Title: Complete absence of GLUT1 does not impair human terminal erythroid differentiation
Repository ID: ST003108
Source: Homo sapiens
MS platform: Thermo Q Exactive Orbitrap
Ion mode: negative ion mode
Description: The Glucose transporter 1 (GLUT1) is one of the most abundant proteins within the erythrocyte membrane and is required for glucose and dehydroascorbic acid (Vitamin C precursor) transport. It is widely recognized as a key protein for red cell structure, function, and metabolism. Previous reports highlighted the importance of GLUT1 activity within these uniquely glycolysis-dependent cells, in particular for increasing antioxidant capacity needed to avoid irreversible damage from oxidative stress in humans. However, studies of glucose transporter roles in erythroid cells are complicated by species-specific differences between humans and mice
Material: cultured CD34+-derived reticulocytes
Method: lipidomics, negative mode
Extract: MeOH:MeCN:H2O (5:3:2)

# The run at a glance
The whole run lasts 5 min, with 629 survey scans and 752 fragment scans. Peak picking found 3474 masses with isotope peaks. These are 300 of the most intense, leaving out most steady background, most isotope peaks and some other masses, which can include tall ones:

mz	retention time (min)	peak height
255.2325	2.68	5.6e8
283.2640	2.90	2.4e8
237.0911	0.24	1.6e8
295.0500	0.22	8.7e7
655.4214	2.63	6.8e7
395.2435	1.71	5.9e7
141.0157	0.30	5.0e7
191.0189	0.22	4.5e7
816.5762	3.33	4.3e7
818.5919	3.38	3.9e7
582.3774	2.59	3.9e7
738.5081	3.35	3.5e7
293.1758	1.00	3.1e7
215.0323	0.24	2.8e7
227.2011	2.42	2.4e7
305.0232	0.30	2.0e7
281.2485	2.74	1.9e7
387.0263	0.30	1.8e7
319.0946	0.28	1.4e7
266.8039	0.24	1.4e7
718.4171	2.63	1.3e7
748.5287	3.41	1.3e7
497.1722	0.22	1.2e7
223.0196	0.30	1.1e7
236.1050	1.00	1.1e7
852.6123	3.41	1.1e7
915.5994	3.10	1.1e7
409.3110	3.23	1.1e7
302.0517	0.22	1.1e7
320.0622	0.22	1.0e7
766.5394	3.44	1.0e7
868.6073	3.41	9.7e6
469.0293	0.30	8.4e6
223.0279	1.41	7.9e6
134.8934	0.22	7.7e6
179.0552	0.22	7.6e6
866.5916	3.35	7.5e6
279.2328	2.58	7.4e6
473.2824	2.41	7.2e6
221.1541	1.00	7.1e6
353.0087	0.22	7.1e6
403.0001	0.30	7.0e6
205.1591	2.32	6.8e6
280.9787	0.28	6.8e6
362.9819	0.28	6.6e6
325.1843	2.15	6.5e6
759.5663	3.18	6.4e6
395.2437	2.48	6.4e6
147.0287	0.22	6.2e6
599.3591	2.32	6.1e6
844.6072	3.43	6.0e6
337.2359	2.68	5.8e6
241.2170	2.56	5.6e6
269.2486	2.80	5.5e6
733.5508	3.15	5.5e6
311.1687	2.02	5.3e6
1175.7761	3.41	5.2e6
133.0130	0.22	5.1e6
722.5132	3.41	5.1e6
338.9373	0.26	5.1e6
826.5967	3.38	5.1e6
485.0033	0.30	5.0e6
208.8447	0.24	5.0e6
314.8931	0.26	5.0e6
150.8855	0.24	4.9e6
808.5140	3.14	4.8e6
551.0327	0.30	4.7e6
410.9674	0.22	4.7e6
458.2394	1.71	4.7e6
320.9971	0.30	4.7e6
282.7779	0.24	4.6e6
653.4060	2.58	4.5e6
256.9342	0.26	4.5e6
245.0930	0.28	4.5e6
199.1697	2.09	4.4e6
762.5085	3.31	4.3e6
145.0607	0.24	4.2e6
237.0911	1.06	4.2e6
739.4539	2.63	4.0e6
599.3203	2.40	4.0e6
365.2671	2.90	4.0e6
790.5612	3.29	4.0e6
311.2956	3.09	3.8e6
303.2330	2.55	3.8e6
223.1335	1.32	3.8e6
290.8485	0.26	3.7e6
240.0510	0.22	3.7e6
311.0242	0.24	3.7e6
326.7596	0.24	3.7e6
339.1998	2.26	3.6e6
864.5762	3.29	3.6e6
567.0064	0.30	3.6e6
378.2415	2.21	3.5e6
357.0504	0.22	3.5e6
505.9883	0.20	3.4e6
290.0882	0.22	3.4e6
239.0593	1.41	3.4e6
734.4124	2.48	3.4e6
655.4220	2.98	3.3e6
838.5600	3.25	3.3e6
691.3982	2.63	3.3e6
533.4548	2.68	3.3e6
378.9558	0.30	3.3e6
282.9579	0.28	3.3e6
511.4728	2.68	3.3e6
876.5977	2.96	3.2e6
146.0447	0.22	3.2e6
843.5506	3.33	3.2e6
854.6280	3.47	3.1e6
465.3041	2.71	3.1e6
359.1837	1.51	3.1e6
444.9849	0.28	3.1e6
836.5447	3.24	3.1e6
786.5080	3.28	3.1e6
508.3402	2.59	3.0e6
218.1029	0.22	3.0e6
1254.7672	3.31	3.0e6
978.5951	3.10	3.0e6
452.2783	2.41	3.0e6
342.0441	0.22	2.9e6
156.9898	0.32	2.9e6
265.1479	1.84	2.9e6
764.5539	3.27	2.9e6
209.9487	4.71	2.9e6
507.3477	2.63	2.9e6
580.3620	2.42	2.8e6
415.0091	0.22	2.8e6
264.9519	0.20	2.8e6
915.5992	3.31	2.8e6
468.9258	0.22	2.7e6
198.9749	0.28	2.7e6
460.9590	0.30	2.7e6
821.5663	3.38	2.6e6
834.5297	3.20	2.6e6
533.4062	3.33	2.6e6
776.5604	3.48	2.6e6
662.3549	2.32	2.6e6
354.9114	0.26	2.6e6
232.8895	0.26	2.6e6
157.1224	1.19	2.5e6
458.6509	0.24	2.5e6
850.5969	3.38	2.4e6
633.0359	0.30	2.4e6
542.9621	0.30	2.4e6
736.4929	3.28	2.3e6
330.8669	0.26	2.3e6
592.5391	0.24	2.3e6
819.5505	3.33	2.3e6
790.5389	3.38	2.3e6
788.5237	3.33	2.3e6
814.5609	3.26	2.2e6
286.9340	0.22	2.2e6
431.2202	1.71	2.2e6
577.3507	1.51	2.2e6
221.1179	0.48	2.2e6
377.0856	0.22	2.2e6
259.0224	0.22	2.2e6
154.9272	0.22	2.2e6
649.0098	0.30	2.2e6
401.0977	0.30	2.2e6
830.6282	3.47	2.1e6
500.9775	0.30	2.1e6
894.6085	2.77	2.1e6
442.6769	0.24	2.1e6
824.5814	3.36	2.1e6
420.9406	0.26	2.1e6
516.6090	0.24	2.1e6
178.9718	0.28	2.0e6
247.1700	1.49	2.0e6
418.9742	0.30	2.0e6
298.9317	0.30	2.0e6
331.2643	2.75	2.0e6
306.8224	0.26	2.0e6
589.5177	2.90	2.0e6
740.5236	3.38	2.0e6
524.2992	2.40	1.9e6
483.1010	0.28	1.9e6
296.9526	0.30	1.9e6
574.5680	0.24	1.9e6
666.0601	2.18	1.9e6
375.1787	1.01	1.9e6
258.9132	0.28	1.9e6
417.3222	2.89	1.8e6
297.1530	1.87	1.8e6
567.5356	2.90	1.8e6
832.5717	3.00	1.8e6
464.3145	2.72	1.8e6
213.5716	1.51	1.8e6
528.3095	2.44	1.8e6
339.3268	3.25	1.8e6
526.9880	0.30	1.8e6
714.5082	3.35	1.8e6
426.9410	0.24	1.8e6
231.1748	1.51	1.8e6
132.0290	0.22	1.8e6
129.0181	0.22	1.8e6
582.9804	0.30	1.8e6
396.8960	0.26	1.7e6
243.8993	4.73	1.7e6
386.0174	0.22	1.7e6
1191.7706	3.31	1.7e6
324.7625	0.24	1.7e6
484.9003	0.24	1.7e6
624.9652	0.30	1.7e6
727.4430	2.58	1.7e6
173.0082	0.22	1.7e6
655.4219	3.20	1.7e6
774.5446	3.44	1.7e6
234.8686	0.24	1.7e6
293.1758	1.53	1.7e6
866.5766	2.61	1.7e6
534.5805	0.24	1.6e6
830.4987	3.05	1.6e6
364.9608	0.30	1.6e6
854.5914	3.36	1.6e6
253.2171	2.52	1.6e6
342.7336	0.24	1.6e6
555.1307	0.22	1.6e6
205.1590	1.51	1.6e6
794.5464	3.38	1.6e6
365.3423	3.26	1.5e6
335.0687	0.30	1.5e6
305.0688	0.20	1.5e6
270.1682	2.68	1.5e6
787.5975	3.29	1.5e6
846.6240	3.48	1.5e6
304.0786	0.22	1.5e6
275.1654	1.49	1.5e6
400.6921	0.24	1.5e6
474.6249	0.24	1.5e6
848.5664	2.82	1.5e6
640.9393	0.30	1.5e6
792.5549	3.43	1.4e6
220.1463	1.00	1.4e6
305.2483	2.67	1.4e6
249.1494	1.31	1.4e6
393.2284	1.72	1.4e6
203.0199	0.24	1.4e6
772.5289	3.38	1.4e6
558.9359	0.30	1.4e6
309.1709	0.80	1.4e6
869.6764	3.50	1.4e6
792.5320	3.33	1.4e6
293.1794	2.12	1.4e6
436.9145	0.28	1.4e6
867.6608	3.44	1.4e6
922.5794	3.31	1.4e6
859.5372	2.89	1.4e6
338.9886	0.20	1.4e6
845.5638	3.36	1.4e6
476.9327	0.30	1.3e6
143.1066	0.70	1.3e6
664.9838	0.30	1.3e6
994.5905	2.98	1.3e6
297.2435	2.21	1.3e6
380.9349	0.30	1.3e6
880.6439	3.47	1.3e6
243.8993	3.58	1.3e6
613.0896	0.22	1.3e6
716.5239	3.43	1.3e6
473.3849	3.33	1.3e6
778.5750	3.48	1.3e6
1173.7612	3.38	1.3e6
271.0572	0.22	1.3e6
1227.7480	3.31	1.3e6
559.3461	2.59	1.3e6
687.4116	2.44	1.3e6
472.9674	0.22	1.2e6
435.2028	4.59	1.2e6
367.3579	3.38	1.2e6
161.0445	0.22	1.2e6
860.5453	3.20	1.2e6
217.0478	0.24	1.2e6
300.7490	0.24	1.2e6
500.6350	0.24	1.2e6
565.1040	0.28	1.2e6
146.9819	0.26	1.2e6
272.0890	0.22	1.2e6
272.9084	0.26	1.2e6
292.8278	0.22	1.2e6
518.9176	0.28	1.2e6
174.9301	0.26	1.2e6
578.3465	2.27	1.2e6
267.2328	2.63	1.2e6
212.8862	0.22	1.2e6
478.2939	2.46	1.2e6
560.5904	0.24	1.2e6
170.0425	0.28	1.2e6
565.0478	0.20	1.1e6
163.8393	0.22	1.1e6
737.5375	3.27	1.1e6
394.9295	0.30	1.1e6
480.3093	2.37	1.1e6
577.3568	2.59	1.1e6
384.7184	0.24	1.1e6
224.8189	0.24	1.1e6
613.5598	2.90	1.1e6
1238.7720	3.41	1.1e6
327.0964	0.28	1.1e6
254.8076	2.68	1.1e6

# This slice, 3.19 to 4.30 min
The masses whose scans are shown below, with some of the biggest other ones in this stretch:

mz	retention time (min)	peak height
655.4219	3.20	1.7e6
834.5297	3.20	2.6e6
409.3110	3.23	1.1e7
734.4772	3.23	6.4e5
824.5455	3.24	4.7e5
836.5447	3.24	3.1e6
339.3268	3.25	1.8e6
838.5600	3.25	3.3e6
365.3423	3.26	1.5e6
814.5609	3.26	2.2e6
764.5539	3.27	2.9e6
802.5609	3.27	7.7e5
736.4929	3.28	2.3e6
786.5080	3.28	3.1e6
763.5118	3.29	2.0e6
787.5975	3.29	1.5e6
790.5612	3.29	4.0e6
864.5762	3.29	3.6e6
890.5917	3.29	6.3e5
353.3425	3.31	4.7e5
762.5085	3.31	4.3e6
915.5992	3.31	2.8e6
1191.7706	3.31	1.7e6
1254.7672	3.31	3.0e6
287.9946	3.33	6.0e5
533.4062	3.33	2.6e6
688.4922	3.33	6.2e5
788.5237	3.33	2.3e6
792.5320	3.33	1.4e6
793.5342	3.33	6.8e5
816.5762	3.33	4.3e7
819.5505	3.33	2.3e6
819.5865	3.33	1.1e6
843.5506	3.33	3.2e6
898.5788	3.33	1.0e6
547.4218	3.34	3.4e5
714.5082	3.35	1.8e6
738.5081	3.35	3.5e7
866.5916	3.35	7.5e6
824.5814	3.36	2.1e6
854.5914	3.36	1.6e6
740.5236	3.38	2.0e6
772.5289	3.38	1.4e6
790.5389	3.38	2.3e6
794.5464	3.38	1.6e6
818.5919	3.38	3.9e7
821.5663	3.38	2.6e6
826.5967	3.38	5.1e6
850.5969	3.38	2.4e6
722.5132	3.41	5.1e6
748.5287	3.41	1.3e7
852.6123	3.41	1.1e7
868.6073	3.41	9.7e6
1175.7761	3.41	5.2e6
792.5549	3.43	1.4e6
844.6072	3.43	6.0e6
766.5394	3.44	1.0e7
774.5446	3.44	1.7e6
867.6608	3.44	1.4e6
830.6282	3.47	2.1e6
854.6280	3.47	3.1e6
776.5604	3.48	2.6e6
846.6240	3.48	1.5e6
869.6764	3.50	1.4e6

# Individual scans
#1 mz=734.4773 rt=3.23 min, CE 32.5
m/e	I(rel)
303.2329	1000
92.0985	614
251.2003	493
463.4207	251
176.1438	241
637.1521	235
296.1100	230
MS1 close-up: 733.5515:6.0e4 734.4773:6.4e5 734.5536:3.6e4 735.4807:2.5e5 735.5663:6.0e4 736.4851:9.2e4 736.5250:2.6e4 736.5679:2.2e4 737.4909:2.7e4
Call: Probably PE 36:6, C41H70NO8P, as [M-H]-. Estimated probability 0.72.
Annotated peaks: 176.1438 C12H18N- | 251.2003 C16H27O2- | 303.2329 C20H31O2-

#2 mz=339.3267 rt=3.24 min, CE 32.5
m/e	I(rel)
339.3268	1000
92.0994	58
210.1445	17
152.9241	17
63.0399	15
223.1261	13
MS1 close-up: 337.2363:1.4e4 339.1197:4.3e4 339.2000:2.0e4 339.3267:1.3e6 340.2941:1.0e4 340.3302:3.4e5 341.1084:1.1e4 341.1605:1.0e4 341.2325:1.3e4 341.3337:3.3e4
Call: Ion formula probably C22H43O2-.

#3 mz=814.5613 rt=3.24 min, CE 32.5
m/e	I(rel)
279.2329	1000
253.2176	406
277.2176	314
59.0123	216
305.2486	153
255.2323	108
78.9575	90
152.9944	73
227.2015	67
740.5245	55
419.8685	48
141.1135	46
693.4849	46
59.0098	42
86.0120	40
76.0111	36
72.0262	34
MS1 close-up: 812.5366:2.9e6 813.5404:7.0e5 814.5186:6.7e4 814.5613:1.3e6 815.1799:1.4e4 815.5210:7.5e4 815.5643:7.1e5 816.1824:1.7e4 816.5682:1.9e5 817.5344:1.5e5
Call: [M+CH3COO]- of PC 16:1_18:2, C42H78NO8P (rule-based lipid annotation). Chain lengths come from the fragments; sn-positions and double-bond positions are open.
Annotated peaks: 152.9944 C3H6O5P- | 227.2015 C14H27O2- | 255.2323 C16H31O2- | 279.2329 C18H31O2- | 305.2486 C20H33O2- | 693.4849 C40H70O7P-

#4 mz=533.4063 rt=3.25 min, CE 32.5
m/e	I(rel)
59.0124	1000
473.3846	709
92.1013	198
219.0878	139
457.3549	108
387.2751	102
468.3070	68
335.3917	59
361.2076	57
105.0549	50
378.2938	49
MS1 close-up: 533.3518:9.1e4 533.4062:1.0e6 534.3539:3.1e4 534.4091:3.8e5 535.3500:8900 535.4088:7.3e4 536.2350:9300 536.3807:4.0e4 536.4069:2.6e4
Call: Candidate ion formulas, none certain: C30H53N4O4- 0.36. Neutral losses: C2H4O2 to 473.3846.

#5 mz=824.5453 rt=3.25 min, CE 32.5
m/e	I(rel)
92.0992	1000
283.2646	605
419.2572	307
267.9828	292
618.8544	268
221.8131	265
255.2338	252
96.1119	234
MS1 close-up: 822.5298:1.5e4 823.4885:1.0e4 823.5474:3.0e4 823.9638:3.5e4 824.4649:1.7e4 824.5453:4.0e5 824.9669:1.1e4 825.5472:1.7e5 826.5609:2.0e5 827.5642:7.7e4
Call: Ion formula probably C43H80NNaO10P-. Another ion of the same compound would help confirm this. Some main peaks are unassigned, so the spectrum may be mixed.

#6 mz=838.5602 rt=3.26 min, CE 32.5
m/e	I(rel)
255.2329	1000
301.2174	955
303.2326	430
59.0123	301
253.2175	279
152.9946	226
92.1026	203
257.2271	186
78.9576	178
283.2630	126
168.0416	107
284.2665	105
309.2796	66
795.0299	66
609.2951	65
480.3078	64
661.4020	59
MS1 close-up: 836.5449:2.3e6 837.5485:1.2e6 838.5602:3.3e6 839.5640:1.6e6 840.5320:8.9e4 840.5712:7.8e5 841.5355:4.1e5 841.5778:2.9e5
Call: Probably PC 36:5, C44H78NO8P, as [M+CH3COO]-. Estimated probability 0.75.
Annotated peaks: 152.9946 C3H6O5P- | 168.0416 C4H11NO4P- | 255.2329 C16H31O2- | 257.2271 C19H29- | 283.2630 C18H35O2- | 301.2174 C20H29O2- | 303.2326 C20H31O2- | 309.2796 C20H37O2- | 480.3078 C23H47NO7P-

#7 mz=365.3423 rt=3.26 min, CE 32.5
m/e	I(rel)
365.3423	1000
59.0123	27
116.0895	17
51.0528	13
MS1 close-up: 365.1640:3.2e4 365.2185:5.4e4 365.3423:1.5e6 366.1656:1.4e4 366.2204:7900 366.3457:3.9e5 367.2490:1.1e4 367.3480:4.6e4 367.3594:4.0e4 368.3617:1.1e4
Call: Ion formula probably C24H45O2-.

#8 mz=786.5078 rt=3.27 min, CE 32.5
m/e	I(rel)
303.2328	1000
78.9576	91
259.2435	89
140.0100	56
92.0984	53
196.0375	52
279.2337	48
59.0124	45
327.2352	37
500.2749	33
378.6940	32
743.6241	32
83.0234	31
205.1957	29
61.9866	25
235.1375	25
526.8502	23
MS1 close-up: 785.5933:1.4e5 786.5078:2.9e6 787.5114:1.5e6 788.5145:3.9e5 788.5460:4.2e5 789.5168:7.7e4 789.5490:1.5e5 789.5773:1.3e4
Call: Probably PE 38:5, C43H76NO8P, as [M+Na-2H]-. Another ion of the same compound would help confirm this. Estimated probability 0.86.
Annotated peaks: 303.2328 C20H31O2-

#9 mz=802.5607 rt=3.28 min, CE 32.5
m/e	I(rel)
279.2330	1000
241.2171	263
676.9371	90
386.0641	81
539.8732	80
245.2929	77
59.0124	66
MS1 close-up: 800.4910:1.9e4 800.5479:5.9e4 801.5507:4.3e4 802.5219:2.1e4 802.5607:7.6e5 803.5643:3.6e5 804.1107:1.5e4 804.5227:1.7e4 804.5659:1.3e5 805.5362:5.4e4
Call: Likely formula C42H80NO8P ([M+HCOO]-, ion C43H81NO10P-). Estimated probability 0.88. Class: Glycerophospholipids.
Annotated peaks: 241.2171 C15H29O2- | 279.2330 C18H31O2-

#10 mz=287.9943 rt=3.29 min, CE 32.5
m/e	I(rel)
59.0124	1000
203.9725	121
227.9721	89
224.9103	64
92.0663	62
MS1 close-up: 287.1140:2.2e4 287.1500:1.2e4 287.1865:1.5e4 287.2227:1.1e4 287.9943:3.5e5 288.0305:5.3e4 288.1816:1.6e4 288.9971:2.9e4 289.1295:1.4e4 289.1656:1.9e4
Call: Candidate ion formulas, none certain: C8H8N3O5P2- 0.30.

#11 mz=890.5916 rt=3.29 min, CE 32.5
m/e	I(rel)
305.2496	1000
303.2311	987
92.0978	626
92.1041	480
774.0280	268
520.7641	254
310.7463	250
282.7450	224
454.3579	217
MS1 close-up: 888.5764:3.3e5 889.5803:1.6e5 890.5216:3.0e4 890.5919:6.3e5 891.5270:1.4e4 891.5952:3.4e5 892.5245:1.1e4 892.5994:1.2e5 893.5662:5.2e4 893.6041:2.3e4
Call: Ion formula probably C50H85NO10P-.

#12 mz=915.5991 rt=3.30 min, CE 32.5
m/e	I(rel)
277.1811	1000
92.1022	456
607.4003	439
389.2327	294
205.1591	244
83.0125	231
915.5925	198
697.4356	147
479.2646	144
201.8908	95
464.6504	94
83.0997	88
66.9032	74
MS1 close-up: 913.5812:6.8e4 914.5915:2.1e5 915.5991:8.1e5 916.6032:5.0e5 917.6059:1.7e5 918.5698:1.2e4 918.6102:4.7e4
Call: Ion formula C56H83O10-; adduct and structure open.

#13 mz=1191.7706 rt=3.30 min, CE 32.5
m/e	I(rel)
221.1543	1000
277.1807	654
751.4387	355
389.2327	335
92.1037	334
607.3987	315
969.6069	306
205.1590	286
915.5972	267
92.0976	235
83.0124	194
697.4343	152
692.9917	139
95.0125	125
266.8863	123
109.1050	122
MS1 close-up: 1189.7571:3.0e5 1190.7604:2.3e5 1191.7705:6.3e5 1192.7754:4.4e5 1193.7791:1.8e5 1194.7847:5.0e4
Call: Ion formula probably C73H107O13-. Estimated probability 0.57.
Annotated peaks: 205.1590 C14H21O- | 221.1543 C14H21O2- | 277.1807 C17H25O3- | 389.2327 C23H33O5- | 751.4387 C44H63O10- | 915.5972 C56H83O10- | 969.6069 C59H85O11-

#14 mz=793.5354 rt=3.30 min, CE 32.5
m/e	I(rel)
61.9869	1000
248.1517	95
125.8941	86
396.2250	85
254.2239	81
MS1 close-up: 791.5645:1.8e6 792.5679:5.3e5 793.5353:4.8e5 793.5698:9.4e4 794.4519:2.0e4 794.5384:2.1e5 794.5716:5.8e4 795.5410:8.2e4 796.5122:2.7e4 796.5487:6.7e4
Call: Ion formula probably C42H80ClNO8P-. What was isolated is the M+1 isotope of that ion.

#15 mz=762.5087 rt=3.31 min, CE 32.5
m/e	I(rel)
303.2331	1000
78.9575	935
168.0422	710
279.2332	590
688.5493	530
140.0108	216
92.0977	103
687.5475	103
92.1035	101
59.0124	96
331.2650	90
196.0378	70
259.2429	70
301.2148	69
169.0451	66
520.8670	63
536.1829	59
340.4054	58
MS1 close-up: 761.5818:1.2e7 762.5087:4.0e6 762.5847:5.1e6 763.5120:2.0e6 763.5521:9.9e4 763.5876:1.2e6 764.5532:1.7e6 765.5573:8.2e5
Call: Probably PE 38:6, C43H74NO8P, as [M-H]-. A better scan would help confirm this. Estimated probability 0.82. The spectrum may be mixed.
Annotated peaks: 140.0108 C2H7NO4P- | 168.0422 C4H11NO4P- | 196.0378 C5H11NO5P- | 259.2429 C19H31- | 303.2331 C20H31O2-

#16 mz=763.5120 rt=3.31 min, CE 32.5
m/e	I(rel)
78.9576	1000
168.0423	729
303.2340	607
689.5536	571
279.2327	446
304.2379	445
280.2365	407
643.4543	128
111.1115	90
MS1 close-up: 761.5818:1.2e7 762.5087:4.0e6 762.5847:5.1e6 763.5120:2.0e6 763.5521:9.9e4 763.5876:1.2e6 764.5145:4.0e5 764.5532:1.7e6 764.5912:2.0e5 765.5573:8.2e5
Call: Ion formula probably C43H73NO8P-. What was isolated is the M+1 isotope of that ion.

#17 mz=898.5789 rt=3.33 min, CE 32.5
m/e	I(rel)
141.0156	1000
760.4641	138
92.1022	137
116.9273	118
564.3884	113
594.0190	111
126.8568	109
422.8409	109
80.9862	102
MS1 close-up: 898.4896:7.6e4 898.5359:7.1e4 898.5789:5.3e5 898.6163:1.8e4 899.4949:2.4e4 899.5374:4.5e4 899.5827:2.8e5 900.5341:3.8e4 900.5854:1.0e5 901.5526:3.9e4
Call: Ion formula probably C46H86NNaO12P-. Another ion of the same compound would help confirm this. Estimated probability 0.57.
Annotated peaks: 141.0156 C4H6NaO4-

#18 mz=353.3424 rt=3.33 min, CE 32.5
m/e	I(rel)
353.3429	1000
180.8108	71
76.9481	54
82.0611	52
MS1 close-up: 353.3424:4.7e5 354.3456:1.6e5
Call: Ion formula probably C23H45O2-.

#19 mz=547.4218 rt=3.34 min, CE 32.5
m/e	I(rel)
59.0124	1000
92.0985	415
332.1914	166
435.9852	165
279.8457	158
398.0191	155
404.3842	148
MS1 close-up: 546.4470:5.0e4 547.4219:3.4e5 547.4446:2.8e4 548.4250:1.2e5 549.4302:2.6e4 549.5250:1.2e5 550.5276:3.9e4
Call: Ion formula probably C30H59O8-.

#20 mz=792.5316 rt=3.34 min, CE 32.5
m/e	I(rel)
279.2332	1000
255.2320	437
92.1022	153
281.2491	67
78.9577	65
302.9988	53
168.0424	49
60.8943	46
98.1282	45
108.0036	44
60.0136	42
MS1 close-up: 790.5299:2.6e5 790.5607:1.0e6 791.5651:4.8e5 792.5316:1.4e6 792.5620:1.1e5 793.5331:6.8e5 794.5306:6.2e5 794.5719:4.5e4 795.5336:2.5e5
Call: A weak lead: PC 34:2, C42H80NO8P, [M+Cl]-. Estimated probability 0.51.
Annotated peaks: 255.2320 C16H31O2-

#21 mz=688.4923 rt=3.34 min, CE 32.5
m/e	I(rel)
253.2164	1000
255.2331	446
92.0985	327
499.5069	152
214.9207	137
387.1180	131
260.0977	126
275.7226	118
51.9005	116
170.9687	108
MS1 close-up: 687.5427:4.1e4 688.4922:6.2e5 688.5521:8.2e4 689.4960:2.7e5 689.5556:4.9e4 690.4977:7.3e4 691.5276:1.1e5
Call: Lipid PE 32:1 (C37H72NO8P, [M-H]-); chains and positions are not fixed. Estimated probability 0.95.
Annotated peaks: 170.9687 C2H4O7P- | 253.2164 C16H29O2- | 255.2331 C16H31O2- | 499.5069 C32H67O3-

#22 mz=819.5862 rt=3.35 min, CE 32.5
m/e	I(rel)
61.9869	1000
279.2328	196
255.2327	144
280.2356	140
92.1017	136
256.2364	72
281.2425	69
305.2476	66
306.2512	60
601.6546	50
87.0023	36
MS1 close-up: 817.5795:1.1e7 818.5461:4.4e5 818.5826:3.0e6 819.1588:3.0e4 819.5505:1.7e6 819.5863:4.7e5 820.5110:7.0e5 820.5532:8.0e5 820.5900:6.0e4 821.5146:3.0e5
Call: Ion formula probably C43H84N2O10P-. Another ion of the same compound would help confirm this. Some main peaks are unassigned, so the spectrum may be mixed. The spectrum may be mixed.

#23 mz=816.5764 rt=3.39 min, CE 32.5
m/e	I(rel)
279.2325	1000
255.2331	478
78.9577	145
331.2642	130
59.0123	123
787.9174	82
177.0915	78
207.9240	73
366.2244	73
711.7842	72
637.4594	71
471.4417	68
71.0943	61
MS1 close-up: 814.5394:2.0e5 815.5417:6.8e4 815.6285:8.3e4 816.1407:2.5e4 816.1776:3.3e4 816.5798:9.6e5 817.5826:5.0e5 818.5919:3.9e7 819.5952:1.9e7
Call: Comes out with scan 20, and the two masses fit one molecule, C42H80NO8P, as [M+Cl]- there and [M+CH3COO]- here. That would make the ion C44H83NO10P-.
Annotated peaks: 177.0915 C11H13O2- | 255.2331 C16H31O2- | 279.2325 C18H31O2- | 331.2642 C22H35O2- | 471.4417 C29H59O4- | 637.4594 C37H66O6P-

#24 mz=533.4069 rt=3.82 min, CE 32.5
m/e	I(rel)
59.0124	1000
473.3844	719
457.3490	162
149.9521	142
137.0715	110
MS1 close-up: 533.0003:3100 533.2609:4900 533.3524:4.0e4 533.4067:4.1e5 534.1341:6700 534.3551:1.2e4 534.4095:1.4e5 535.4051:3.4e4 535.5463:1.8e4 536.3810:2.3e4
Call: Ion formula probably C30H53N4O4-. A better scan would help confirm this. Estimated probability 0.81.
Annotated peaks: 137.0715 C7H9N2O- | 473.3844 C28H49N4O2- (C2H4O2 lost)

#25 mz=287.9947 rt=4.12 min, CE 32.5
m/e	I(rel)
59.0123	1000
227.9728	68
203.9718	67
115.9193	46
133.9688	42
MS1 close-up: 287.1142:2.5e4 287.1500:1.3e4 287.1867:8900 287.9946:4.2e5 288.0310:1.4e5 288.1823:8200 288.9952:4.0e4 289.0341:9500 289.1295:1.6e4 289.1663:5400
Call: Candidate ion formulas, none certain: C8H8N3O5P2- 0.33.

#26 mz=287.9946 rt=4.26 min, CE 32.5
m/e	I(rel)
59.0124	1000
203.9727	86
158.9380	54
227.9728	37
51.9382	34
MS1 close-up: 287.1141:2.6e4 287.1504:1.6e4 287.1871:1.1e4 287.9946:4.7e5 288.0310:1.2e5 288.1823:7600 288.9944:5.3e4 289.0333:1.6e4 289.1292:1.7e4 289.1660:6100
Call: Candidate ion formulas, none certain: C10H8Cl2N3O3- 0.11.

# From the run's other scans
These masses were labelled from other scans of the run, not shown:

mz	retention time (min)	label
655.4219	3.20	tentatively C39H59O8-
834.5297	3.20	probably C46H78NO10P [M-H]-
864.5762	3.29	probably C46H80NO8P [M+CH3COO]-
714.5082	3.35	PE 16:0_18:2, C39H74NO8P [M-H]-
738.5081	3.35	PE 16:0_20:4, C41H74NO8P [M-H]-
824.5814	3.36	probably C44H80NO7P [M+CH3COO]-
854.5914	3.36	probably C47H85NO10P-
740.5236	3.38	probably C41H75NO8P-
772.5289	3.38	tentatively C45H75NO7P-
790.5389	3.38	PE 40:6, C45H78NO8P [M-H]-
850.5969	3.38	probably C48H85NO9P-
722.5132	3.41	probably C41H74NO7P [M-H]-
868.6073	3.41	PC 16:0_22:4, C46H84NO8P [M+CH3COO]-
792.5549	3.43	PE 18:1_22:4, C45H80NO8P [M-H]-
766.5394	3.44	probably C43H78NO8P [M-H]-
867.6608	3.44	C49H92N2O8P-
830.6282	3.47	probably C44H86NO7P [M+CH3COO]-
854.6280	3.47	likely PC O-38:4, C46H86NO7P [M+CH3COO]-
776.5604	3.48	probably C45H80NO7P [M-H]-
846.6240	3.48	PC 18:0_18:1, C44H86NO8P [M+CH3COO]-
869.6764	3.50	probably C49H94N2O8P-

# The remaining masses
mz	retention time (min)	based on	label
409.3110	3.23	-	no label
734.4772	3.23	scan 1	likely PE 36:6, C41H70NO8P [M-H]-
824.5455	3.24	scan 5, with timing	tentatively C43H80NNaO10P- (the spectrum may be mixed), though it may just be [M+HCOO]- of the molecule that gives 838.5600 (likely PC 36:5)
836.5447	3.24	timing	probably [M-H+CH3COONa]- of the molecule that gives 814.5609 (PC 16:1_18:2)
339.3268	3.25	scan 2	tentatively C22H43O2-
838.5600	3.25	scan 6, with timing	likely PC 36:5, C44H78NO8P [M+CH3COO]-, though it may just be [M-H+CH3COONa]- of the molecule that gives 802.5609 (C42H80NO8P)
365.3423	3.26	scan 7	tentatively C24H45O2-
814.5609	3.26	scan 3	PC 16:1_18:2, C42H78NO8P [M+CH3COO]-
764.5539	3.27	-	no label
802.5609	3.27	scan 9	probably C42H80NO8P [M+HCOO]-
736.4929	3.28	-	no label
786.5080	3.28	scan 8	likely PE 38:5, C43H76NO8P [M+Na-2H]-
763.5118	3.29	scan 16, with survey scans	probably an isotope peak of 762.5085
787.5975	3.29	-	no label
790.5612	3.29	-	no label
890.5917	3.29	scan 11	tentatively C50H85NO10P-
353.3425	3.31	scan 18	tentatively C23H45O2-
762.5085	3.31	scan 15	likely PE 38:6, C43H74NO8P [M-H]- (the spectrum may be mixed)
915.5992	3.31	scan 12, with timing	C56H83O10-, probably an in-source fragment of the molecule that gives 1191.7706 (tentatively C73H107O13-)
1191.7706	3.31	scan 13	tentatively C73H107O13-
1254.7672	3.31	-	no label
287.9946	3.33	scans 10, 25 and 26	no label
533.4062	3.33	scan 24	tentatively C30H53N4O4-
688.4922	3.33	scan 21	PE 32:1, C37H72NO8P [M-H]-
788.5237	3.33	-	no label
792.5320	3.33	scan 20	tentatively PC 34:2, C42H80NO8P [M+Cl]-
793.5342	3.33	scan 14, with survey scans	probably an isotope peak of 792.5320
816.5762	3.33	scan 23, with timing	probably [M+CH3COO]- of the molecule that gives 792.5320 (tentatively PC 34:2)
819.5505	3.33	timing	probably [M+NO3]- of the molecule that gives 792.5320 (tentatively PC 34:2)
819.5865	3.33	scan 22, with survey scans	probably an isotope peak of 816.5762, and not the ion that its scan alone suggests
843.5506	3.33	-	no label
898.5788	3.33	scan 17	tentatively C46H86NNaO12P-
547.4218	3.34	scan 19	tentatively C30H59O8-
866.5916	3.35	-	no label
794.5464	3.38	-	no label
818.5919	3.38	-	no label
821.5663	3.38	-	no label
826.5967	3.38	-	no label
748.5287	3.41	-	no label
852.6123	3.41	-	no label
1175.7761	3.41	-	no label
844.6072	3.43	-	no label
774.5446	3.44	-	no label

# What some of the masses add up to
- At 3.26 min, 2 masses probably come from one molecule, PC 16:1_18:2 (C42H78NO8P): 814.5609 [M+CH3COO]- and 836.5447 [M-H+CH3COONa]-.
- At 3.33 min, 3 masses probably come from one molecule, tentatively PC 34:2 (C42H80NO8P): 792.5320 [M+Cl]-, 816.5762 [M+CH3COO]- and 819.5505 [M+NO3]-.